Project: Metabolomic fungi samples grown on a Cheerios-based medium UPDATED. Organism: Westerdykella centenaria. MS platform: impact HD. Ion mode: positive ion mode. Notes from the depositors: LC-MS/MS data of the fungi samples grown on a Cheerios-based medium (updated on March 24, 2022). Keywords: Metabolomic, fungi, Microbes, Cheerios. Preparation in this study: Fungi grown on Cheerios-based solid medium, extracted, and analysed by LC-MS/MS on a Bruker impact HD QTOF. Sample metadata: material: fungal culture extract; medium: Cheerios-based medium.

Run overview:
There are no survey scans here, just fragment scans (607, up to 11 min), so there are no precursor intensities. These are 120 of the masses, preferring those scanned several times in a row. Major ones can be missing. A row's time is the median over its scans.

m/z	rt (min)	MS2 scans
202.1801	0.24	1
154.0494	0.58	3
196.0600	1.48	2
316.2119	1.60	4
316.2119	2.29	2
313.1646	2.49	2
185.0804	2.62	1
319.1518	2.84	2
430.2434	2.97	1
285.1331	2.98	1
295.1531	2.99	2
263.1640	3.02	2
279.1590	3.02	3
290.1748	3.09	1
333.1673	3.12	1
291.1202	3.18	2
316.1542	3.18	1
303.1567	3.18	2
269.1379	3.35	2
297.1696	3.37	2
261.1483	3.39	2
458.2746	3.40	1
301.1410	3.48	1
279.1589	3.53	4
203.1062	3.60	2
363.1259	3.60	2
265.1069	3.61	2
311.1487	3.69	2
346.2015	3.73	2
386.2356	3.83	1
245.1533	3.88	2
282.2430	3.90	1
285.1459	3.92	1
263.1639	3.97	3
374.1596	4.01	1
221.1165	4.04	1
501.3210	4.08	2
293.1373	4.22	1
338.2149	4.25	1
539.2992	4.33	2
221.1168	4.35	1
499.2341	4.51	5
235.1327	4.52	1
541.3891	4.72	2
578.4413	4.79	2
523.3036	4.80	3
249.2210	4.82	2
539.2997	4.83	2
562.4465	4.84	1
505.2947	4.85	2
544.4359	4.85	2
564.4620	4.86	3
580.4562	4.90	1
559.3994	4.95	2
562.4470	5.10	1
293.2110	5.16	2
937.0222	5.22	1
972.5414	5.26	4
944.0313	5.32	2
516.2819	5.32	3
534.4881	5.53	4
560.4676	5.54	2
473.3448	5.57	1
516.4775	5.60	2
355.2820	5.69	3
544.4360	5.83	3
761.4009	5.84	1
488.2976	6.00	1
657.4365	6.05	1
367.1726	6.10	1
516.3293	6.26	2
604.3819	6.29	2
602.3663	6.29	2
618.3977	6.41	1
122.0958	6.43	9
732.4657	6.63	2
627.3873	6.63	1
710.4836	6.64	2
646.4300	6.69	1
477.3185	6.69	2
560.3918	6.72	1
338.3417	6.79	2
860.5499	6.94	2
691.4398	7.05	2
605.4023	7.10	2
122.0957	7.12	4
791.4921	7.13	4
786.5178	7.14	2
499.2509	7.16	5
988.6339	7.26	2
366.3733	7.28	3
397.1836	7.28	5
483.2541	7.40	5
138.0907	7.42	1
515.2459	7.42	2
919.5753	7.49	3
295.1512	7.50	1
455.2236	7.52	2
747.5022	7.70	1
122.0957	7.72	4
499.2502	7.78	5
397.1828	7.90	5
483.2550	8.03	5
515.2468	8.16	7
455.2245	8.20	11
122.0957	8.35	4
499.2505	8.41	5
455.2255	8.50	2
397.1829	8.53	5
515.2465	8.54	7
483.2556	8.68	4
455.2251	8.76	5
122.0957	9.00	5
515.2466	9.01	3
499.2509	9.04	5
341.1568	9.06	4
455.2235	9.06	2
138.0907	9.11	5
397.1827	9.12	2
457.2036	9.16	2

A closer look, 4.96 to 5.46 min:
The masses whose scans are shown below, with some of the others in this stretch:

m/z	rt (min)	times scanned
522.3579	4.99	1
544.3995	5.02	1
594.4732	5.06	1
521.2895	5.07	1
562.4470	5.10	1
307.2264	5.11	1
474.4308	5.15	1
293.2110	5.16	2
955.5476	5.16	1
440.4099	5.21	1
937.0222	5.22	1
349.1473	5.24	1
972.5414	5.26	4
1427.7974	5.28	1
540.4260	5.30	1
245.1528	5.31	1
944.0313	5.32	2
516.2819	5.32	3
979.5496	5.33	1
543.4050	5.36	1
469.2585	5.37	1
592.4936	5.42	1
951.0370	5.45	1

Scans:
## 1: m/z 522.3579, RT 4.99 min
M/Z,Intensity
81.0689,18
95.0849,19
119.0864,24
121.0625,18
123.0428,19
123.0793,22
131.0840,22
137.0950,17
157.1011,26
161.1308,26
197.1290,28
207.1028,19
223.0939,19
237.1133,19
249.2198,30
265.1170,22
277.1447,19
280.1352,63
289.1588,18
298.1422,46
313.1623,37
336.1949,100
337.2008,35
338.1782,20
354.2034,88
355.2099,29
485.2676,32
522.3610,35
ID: Ion formula probably C26H53NO7P+. A better scan would help confirm this.
Peaks:
- 81.0689 C6H9+
- 95.0849 C7H11+
- 119.0864 C9H11+
- 131.0840 C10H11+
- 137.0950 C9H13O+
- 157.1011 C12H13+
- 197.1290 C8H22O3P+
- 237.1133 C13H17O4+
- 249.2198 C17H29O+
- 277.1447 C16H21O4+
- 298.1422 C11H25NO6P+
- 336.1949 C15H31NO5P+ loss of C11H22O2
- 354.2034 C15H33NO6P+ loss of C11H20O

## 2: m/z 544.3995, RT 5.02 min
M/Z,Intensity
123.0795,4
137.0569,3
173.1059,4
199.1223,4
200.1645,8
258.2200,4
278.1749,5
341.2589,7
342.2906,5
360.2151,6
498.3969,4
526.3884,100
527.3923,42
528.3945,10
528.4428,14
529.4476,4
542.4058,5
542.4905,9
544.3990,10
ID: Ion formula probably C33H54NO5+.
Peaks:
- 200.1645 C11H22NO2+
- 278.1749 C16H24NO3+
- 360.2151 C21H30NO4+ loss of C12H24O
- 526.3884 C33H52NO4+ loss of H2O
- 544.3990 C33H54NO5+ (precursor)

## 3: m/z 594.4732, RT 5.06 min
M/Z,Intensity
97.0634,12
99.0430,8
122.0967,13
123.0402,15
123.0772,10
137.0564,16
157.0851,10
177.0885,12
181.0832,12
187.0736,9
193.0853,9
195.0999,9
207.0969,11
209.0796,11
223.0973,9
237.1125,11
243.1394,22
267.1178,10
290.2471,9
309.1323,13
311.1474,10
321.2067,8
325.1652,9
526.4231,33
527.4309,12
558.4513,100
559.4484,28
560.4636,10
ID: Ion formula probably C35H64NO6+.
Peaks:
- 97.0634 C6H9O+
- 99.0430 C5H7O2+
- 122.0967 C8H12N+
- 157.0851 C8H13O3+
- 187.0736 C12H11O2+
- 193.0853 C11H13O3+
- 195.0999 C11H15O3+
- 209.0796 C11H13O4+
- 223.0973 C12H15O4+
- 237.1125 C13H17O4+
- 290.2471 C19H32NO+
- 309.1323 C16H21O6+
- 311.1474 C16H23O6+
- 321.2067 C19H29O4+
- 325.1652 C17H25O6+
- 526.4231 C34H56NO3+
- 527.4309 C31H59O6+ loss of C4H5N
- 558.4513 C35H60NO4+ loss of 2 H2O

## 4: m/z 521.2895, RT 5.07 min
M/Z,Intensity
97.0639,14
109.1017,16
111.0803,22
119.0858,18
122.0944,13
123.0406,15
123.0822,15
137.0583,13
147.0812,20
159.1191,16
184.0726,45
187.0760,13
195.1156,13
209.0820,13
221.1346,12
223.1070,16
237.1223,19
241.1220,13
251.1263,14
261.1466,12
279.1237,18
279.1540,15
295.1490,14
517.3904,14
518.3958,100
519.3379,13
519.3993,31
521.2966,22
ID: Low-mass fragments fit 119.0858 C9H11+, 109.1017 C8H13+. No formula scored well. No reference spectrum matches.

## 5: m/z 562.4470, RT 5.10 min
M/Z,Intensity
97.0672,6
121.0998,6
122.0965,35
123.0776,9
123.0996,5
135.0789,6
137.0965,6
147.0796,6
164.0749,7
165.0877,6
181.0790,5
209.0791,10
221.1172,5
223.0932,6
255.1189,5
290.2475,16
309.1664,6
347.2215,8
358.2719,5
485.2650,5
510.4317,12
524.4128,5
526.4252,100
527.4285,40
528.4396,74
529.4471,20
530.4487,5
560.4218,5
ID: Ion formula probably C34H60NO5+.
Peaks:
- 121.0998 C9H13+
- 122.0965 C8H12N+
- 135.0789 C9H11O+
- 137.0965 C9H13O+
- 147.0796 C10H11O+
- 209.0791 C11H13O4+
- 221.1172 C13H17O3+
- 290.2475 C19H32NO+
- 347.2215 C21H31O4+
- 358.2719 C23H36NO2+
- 526.4252 C34H56NO3+ loss of 2 H2O

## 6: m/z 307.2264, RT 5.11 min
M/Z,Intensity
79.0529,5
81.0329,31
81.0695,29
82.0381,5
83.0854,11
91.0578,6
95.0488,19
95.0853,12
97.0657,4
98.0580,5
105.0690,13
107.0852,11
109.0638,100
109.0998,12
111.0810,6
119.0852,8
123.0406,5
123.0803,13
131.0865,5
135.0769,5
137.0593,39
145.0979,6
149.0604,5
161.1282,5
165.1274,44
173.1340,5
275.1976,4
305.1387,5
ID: The ion is C19H31O3+.
Peaks:
- 79.0529 C6H7+
- 81.0329 C5H5O+
- 81.0695 C6H9+
- 83.0854 C6H11+
- 95.0488 C6H7O+
- 95.0853 C7H11+
- 97.0657 C6H9O+
- 105.0690 C8H9+
- 107.0852 C8H11+
- 109.0638 C7H9O+ loss of C12H22O2
- 109.0998 C8H13+ loss of C11H18O3
- 111.0810 C7H11O+ loss of C12H20O2
- 119.0852 C9H11+ loss of C10H20O3
- 131.0865 C10H11+ loss of C9H20O3
- 149.0604 C9H9O2+ loss of C10H22O
- 165.1274 C11H17O+ loss of C8H14O2

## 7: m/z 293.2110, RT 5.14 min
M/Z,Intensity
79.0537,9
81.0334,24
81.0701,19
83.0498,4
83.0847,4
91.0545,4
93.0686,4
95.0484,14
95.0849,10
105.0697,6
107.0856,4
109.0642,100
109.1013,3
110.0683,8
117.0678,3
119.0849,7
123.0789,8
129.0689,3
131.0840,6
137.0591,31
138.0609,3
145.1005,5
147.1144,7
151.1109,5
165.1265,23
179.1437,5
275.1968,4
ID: The ion is C18H29O3+.
Peaks:
- 79.0537 C6H7+
- 81.0334 C5H5O+
- 81.0701 C6H9+
- 83.0498 C5H7O+
- 91.0545 C7H7+
- 93.0686 C7H9+
- 95.0484 C6H7O+ loss of C12H22O2
- 95.0849 C7H11+ loss of C11H18O3
- 105.0697 C8H9+ loss of C10H20O3
- 107.0856 C8H11+ loss of C10H18O3
- 109.0642 C7H9O+ loss of C11H20O2
- 119.0849 C9H11+ loss of C9H18O3
- 131.0840 C10H11+ loss of C8H18O3
- 145.1005 C11H13+ loss of C7H16O3
- 151.1109 C10H15O+ loss of C8H14O2
- 165.1265 C11H17O+ loss of C7H12O2
- 179.1437 C12H19O+ loss of C6H10O2

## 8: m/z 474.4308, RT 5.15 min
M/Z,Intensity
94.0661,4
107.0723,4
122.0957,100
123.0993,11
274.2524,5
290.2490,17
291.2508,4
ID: Formula candidates: C31H56NO2+, score 0.83. The first would be C31H55NO2 as [M+H]+. Under C31H56NO2+: peaks explained: 290.2490 C19H32NO+, 274.2524 C19H32N+, 122.0957 C8H12N+. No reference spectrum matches.

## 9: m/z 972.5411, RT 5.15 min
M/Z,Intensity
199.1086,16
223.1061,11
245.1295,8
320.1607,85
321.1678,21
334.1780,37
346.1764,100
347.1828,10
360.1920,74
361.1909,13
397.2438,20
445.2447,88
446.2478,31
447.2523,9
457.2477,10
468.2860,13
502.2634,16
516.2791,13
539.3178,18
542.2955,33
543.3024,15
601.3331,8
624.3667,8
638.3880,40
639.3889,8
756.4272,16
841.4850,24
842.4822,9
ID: No formula scored well. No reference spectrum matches.

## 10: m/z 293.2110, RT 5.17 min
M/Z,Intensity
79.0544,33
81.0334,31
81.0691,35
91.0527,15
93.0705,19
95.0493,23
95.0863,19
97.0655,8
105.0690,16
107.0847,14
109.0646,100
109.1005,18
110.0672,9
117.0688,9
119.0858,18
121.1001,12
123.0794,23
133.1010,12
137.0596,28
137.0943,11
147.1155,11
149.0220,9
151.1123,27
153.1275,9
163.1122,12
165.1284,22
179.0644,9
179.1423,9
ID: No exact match. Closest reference: FA 18:3;O ([M+H-H2O]+ 277.2162), shifted by +15.9949 (+O). That gives C18H29O3+. The scaffold is a hypothesis.
Peaks:
- 79.0544 C6H7+
- 81.0691 C6H9+
- 93.0705 C7H9+
- 95.0493 C6H7O+ loss of C12H22O2
- 95.0863 C7H11+ loss of C11H18O3
- 97.0655 C6H9O+ loss of C12H20O2
- 105.0690 C8H9+ loss of C10H20O3
- 107.0847 C8H11+ loss of C10H18O3
- 109.0646 C7H9O+ loss of C11H20O2
- 109.1005 C8H13+ loss of C10H16O3
- 117.0688 C9H9+ loss of C9H20O3
- 119.0858 C9H11+ loss of C9H18O3
- 121.1001 C9H13+ loss of C9H16O3
- 133.1010 C10H13+ loss of C8H16O3
- 147.1155 C11H15+ loss of C7H14O3
- 151.1123 C10H15O+ loss of C8H14O2
- 163.1122 C11H15O+ loss of C7H14O2
- 179.1423 C12H19O+ loss of C6H10O2

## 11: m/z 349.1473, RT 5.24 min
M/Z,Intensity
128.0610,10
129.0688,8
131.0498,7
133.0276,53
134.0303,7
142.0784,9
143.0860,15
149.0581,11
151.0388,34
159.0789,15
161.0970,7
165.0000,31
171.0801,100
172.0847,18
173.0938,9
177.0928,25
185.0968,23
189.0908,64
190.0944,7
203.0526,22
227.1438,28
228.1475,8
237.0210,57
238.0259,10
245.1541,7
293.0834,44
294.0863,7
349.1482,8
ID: Precursor loses C4H8 to 293.0834. Low-mass fragments fit 143.0860 C11H11+. No formula scored well. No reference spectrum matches.

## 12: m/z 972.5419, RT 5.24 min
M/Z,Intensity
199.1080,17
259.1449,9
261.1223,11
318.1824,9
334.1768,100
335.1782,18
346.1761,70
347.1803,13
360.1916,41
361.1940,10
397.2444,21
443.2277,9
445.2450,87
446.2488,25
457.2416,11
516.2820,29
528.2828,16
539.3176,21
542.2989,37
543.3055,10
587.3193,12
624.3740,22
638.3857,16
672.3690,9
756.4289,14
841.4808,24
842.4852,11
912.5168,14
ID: Precursor loses C2H4O2 to 912.5168. No formula scored well. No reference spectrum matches.

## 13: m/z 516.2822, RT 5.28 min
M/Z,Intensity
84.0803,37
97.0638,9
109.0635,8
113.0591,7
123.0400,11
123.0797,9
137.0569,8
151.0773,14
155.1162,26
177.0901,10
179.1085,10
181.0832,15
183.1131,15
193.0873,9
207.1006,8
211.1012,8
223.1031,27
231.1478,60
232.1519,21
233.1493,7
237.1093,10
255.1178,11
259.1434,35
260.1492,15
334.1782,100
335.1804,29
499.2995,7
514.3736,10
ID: Likely formula C26H37N5O6 ([M+H]+, ion C26H38N5O6+).
Peaks:
- 84.0803 C5H10N+
- 97.0638 C6H9O+
- 113.0591 C6H9O2+
- 177.0901 C11H13O2+
- 181.0832 C8H11N3O2+•
- 183.1131 C9H15N2O2+
- 207.1006 C12H15O3+
- 223.1031 C6H15N4O5+
- 231.1478 C14H19N2O+
- 233.1493 C10H21N2O4+
- 237.1093 C8H17N2O6+
- 255.1178 C20H15+
- 259.1434 C15H19N2O2+
- 334.1782 C22H24NO2+ loss of C4H14N4O4

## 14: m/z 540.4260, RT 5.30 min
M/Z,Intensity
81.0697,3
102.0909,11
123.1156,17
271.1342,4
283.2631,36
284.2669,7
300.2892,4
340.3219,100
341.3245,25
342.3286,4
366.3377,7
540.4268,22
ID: Likely formula C31H57NO6 ([M+H]+, ion C31H58NO6+).
Peaks:
- 102.0909 C5H12NO+
- 123.1156 C9H15+
- 283.2631 C18H35O2+
- 340.3219 C21H42NO2+
- 366.3377 C23H44NO2+ loss of C8H14O4
- 540.4268 C31H58NO6+ (precursor)
Possible structures for C31H57NO6 [M+H]+ (probability):
- CCCCCCCCCCCCCCCC(=O)OCCN1C(C)(C)CC(OC(=O)CCC(=O)O)CC1(C)C (in silico), p=0.23
- other, p=0.77

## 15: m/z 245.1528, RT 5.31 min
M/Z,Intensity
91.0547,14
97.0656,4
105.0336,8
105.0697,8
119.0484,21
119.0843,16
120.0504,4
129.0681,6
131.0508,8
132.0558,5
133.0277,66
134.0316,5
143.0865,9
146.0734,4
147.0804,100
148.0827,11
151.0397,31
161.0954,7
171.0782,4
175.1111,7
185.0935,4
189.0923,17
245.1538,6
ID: Ion formula probably C16H21O2+.
Peaks:
- 91.0547 C7H7+ loss of C9H14O2
- 97.0656 C6H9O+ loss of C10H12O
- 105.0336 C7H5O+ loss of C9H16O
- 105.0697 C8H9+ loss of C8H12O2
- 119.0484 C8H7O+ loss of C8H14O
- 119.0843 C9H11+ loss of C7H10O2
- 133.0277 C8H5O2+ loss of C8H16
- 147.0804 C10H11O+ loss of C6H10O
- 161.0954 C11H13O+ loss of C5H8O
- 175.1111 C12H15O+ loss of C4H6O
- 245.1538 C16H21O2+ (precursor)
Possible structures for C16H20O2 [M+H]+ (probability):
- CC1=CCC23CC1C(=O)C=C2CC(C)(C)CC3=O, p=0.10
- Cc1cc(C)c2c(c1O)C(=O)C1(C)CCCCC21, p=0.07
- geranylbenzoquinone, CC(C)=CCCC(C)=CCC1=CC(=O)C=CC1=O, p=0.03
- other, p=0.80

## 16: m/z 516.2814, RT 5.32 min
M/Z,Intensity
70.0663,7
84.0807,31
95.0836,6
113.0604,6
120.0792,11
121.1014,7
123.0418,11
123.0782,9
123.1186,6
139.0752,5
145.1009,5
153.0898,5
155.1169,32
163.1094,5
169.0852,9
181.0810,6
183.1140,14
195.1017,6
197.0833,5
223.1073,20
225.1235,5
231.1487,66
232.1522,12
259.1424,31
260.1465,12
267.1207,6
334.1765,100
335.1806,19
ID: Likely formula C26H37N5O6 ([M+H]+, ion C26H38N5O6+).
Peaks:
- 84.0807 C5H10N+
- 113.0604 C6H9O2+
- 121.1014 C9H13+
- 139.0752 C8H11O2+
- 145.1009 C11H13+
- 153.0898 C9H13O2+
- 155.1169 C8H15N2O+
- 169.0852 C9H13O3+
- 181.0810 C5H13N2O5+
- 195.1017 C11H15O3+
- 223.1073 C11H15N2O3+
- 225.1235 C11H17N2O3+
- 231.1487 C14H19N2O+
- 259.1424 C15H19N2O2+
- 334.1765 C17H24N3O4+ loss of C9H14N2O2

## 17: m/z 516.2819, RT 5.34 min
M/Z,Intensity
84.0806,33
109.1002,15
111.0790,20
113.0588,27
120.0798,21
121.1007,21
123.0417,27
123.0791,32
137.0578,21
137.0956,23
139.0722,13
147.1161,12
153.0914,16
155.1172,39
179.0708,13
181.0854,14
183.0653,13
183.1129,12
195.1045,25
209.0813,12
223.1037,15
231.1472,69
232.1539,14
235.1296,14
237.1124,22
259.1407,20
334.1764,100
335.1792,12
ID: Low-mass fragments fit 147.1161 C11H15+, 121.1007 C9H13+, 84.0806 C5H10N+. Commonly read as 84.0806 (lysine or pipecolate immonium), though other structures fit. No formula scored well. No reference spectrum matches.

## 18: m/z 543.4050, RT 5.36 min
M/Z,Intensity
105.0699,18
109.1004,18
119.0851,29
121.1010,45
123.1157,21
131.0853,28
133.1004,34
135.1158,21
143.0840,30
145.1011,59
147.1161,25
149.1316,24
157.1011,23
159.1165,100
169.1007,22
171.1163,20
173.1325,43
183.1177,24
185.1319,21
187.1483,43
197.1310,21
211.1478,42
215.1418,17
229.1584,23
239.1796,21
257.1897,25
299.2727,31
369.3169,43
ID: Likely formula C34H54O5 ([M+H]+, ion C34H55O5+).
Peaks:
- 105.0699 C8H9+
- 109.1004 C8H13+
- 119.0851 C9H11+
- 121.1010 C9H13+
- 123.1157 C9H15+
- 131.0853 C10H11+
- 133.1004 C10H13+
- 135.1158 C10H15+
- 143.0840 C11H11+
- 145.1011 C11H13+
- 147.1161 C11H15+
- 149.1316 C11H17+
- 157.1011 C12H13+
- 159.1165 C12H15+
- 169.1007 C13H13+
- 171.1163 C13H15+
- 173.1325 C13H17+
- 183.1177 C14H15+
- 185.1319 C14H17+
- 187.1483 C14H19+
- 197.1310 C15H17+
- 211.1478 C16H19+
- 215.1418 C15H19O+
- 229.1584 C16H21O+
- 239.1796 C18H23+
- 257.1897 C18H25O+
- 299.2727 C22H35+
- 369.3169 C26H41O+ loss of C8H14O4

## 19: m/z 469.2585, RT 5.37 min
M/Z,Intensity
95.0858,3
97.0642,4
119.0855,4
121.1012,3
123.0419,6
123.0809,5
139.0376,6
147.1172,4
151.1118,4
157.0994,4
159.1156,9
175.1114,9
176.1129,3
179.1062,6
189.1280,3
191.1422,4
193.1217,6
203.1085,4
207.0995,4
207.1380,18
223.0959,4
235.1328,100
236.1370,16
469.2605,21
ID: Ion formula probably C28H37O6+.
Peaks:
- 97.0642 C6H9O+
- 119.0855 C9H11+
- 139.0376 C7H7O3+
- 159.1156 C12H15+
- 175.1114 C12H15O+
- 179.1062 C11H15O2+
- 193.1217 C12H17O2+
- 207.1380 C13H19O2+
- 223.0959 C12H15O4+
- 235.1328 C14H19O3+
- 469.2605 C28H37O6+ (precursor)

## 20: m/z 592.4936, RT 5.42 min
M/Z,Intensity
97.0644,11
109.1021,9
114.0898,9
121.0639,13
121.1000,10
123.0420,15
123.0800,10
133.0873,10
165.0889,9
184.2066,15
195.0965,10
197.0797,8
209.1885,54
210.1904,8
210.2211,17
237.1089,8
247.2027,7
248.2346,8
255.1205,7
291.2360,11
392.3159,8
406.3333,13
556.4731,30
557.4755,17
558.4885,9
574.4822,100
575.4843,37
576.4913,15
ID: Precursor loses H2O to 574.4822, 2 H2O to 556.4731. Low-mass fragments fit 109.1021 C8H13+. No formula scored well. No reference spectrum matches.

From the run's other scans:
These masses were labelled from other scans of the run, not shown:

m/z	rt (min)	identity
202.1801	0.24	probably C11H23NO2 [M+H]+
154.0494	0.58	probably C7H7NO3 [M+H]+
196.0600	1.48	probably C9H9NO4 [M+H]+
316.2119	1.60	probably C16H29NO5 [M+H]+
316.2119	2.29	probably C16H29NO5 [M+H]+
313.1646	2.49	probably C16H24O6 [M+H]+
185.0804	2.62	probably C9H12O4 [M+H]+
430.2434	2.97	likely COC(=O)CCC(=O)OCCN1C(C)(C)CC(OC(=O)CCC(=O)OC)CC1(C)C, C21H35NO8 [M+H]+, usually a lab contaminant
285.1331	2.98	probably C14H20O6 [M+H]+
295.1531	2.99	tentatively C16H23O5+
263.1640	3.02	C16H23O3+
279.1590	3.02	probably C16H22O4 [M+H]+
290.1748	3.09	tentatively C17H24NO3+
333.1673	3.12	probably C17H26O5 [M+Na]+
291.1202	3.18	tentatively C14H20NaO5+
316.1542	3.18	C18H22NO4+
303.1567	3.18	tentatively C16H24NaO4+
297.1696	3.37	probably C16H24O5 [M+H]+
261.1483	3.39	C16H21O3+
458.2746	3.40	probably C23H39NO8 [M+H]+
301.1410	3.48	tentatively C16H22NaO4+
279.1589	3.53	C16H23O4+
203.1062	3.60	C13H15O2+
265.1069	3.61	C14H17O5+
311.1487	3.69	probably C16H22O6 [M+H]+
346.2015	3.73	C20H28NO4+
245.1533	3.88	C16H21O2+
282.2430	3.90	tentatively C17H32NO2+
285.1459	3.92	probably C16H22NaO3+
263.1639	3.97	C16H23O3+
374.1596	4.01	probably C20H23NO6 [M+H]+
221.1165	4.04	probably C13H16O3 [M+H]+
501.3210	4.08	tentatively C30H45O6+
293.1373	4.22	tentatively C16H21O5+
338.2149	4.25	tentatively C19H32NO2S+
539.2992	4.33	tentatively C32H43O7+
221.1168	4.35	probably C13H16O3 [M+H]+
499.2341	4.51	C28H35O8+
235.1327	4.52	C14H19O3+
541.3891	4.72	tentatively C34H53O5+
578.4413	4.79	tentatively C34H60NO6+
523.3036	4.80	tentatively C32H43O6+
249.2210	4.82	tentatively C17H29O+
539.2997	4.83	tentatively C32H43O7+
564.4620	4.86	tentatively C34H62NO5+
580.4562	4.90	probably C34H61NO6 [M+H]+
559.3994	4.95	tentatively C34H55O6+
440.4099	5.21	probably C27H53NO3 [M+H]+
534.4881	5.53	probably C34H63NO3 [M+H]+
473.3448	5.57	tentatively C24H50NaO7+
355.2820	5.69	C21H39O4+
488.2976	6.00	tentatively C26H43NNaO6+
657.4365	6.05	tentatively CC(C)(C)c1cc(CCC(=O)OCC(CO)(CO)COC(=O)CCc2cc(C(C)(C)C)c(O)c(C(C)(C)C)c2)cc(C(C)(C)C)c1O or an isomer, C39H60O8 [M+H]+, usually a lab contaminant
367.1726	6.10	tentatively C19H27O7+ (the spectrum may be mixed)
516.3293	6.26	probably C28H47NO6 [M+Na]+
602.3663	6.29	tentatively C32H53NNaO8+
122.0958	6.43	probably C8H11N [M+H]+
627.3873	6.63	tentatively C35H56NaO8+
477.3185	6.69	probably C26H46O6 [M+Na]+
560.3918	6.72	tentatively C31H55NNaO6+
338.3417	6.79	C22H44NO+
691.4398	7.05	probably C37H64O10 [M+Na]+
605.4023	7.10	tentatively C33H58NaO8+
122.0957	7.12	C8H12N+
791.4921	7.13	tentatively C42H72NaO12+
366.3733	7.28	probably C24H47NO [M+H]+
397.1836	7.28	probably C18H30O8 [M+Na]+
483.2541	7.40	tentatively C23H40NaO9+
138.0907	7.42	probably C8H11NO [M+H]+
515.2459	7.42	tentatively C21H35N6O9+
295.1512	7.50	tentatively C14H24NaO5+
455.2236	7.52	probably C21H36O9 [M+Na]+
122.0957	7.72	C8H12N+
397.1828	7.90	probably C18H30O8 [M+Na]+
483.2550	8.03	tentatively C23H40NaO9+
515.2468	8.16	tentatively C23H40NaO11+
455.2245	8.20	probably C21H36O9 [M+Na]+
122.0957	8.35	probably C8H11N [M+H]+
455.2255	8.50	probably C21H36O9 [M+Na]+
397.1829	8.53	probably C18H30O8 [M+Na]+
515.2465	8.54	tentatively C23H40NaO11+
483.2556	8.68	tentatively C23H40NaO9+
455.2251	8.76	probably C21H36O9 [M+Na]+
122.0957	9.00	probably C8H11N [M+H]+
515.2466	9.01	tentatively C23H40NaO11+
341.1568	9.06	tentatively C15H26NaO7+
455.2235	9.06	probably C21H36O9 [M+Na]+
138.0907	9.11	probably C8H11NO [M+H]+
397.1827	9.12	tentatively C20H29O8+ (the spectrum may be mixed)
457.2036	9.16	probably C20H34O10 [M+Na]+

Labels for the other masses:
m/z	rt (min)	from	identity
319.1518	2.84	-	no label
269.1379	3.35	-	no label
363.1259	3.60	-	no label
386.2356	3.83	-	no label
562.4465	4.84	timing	probably [M+H-H2O]+ of the molecule that gives 580.4562 (C34H61NO6)
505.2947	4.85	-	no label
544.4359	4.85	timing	probably [M+H-2H2O]+ of the molecule that gives 580.4562 (C34H61NO6)
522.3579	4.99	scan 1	tentatively C26H53NO7P+
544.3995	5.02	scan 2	tentatively C33H54NO5+
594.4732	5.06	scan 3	tentatively C35H64NO6+
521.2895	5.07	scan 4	no label
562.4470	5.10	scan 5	tentatively C34H60NO5+
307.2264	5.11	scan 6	C19H31O3+
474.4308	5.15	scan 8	no label
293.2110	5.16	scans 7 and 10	C18H29O3+
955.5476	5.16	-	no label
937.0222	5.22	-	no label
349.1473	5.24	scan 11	no label
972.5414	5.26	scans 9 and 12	no label
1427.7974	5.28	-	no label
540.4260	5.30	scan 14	probably C31H57NO6 [M+H]+
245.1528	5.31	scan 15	tentatively C16H21O2+
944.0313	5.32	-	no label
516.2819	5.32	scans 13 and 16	probably C26H37N5O6 [M+H]+
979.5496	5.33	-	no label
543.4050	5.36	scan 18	probably C34H54O5 [M+H]+
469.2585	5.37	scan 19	tentatively C28H37O6+
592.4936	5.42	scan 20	no label
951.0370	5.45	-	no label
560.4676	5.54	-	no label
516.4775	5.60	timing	probably [M+H-H2O]+ of the molecule that gives 534.4881 (C34H63NO3)
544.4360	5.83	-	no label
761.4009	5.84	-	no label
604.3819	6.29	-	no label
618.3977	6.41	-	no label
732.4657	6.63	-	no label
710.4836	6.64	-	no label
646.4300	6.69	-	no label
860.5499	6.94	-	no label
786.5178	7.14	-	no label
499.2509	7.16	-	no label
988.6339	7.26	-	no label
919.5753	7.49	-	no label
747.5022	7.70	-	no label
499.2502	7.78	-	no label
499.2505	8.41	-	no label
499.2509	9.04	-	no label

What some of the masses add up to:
- At 4.90 min, 3 masses probably come from one molecule, C34H61NO6: 580.4562 [M+H]+, 562.4465 [M+H-H2O]+ and 544.4359 [M+H-2H2O]+.
- At 5.53 min, 2 masses probably come from one molecule, C34H63NO3: 534.4881 [M+H]+ and 516.4775 [M+H-H2O]+.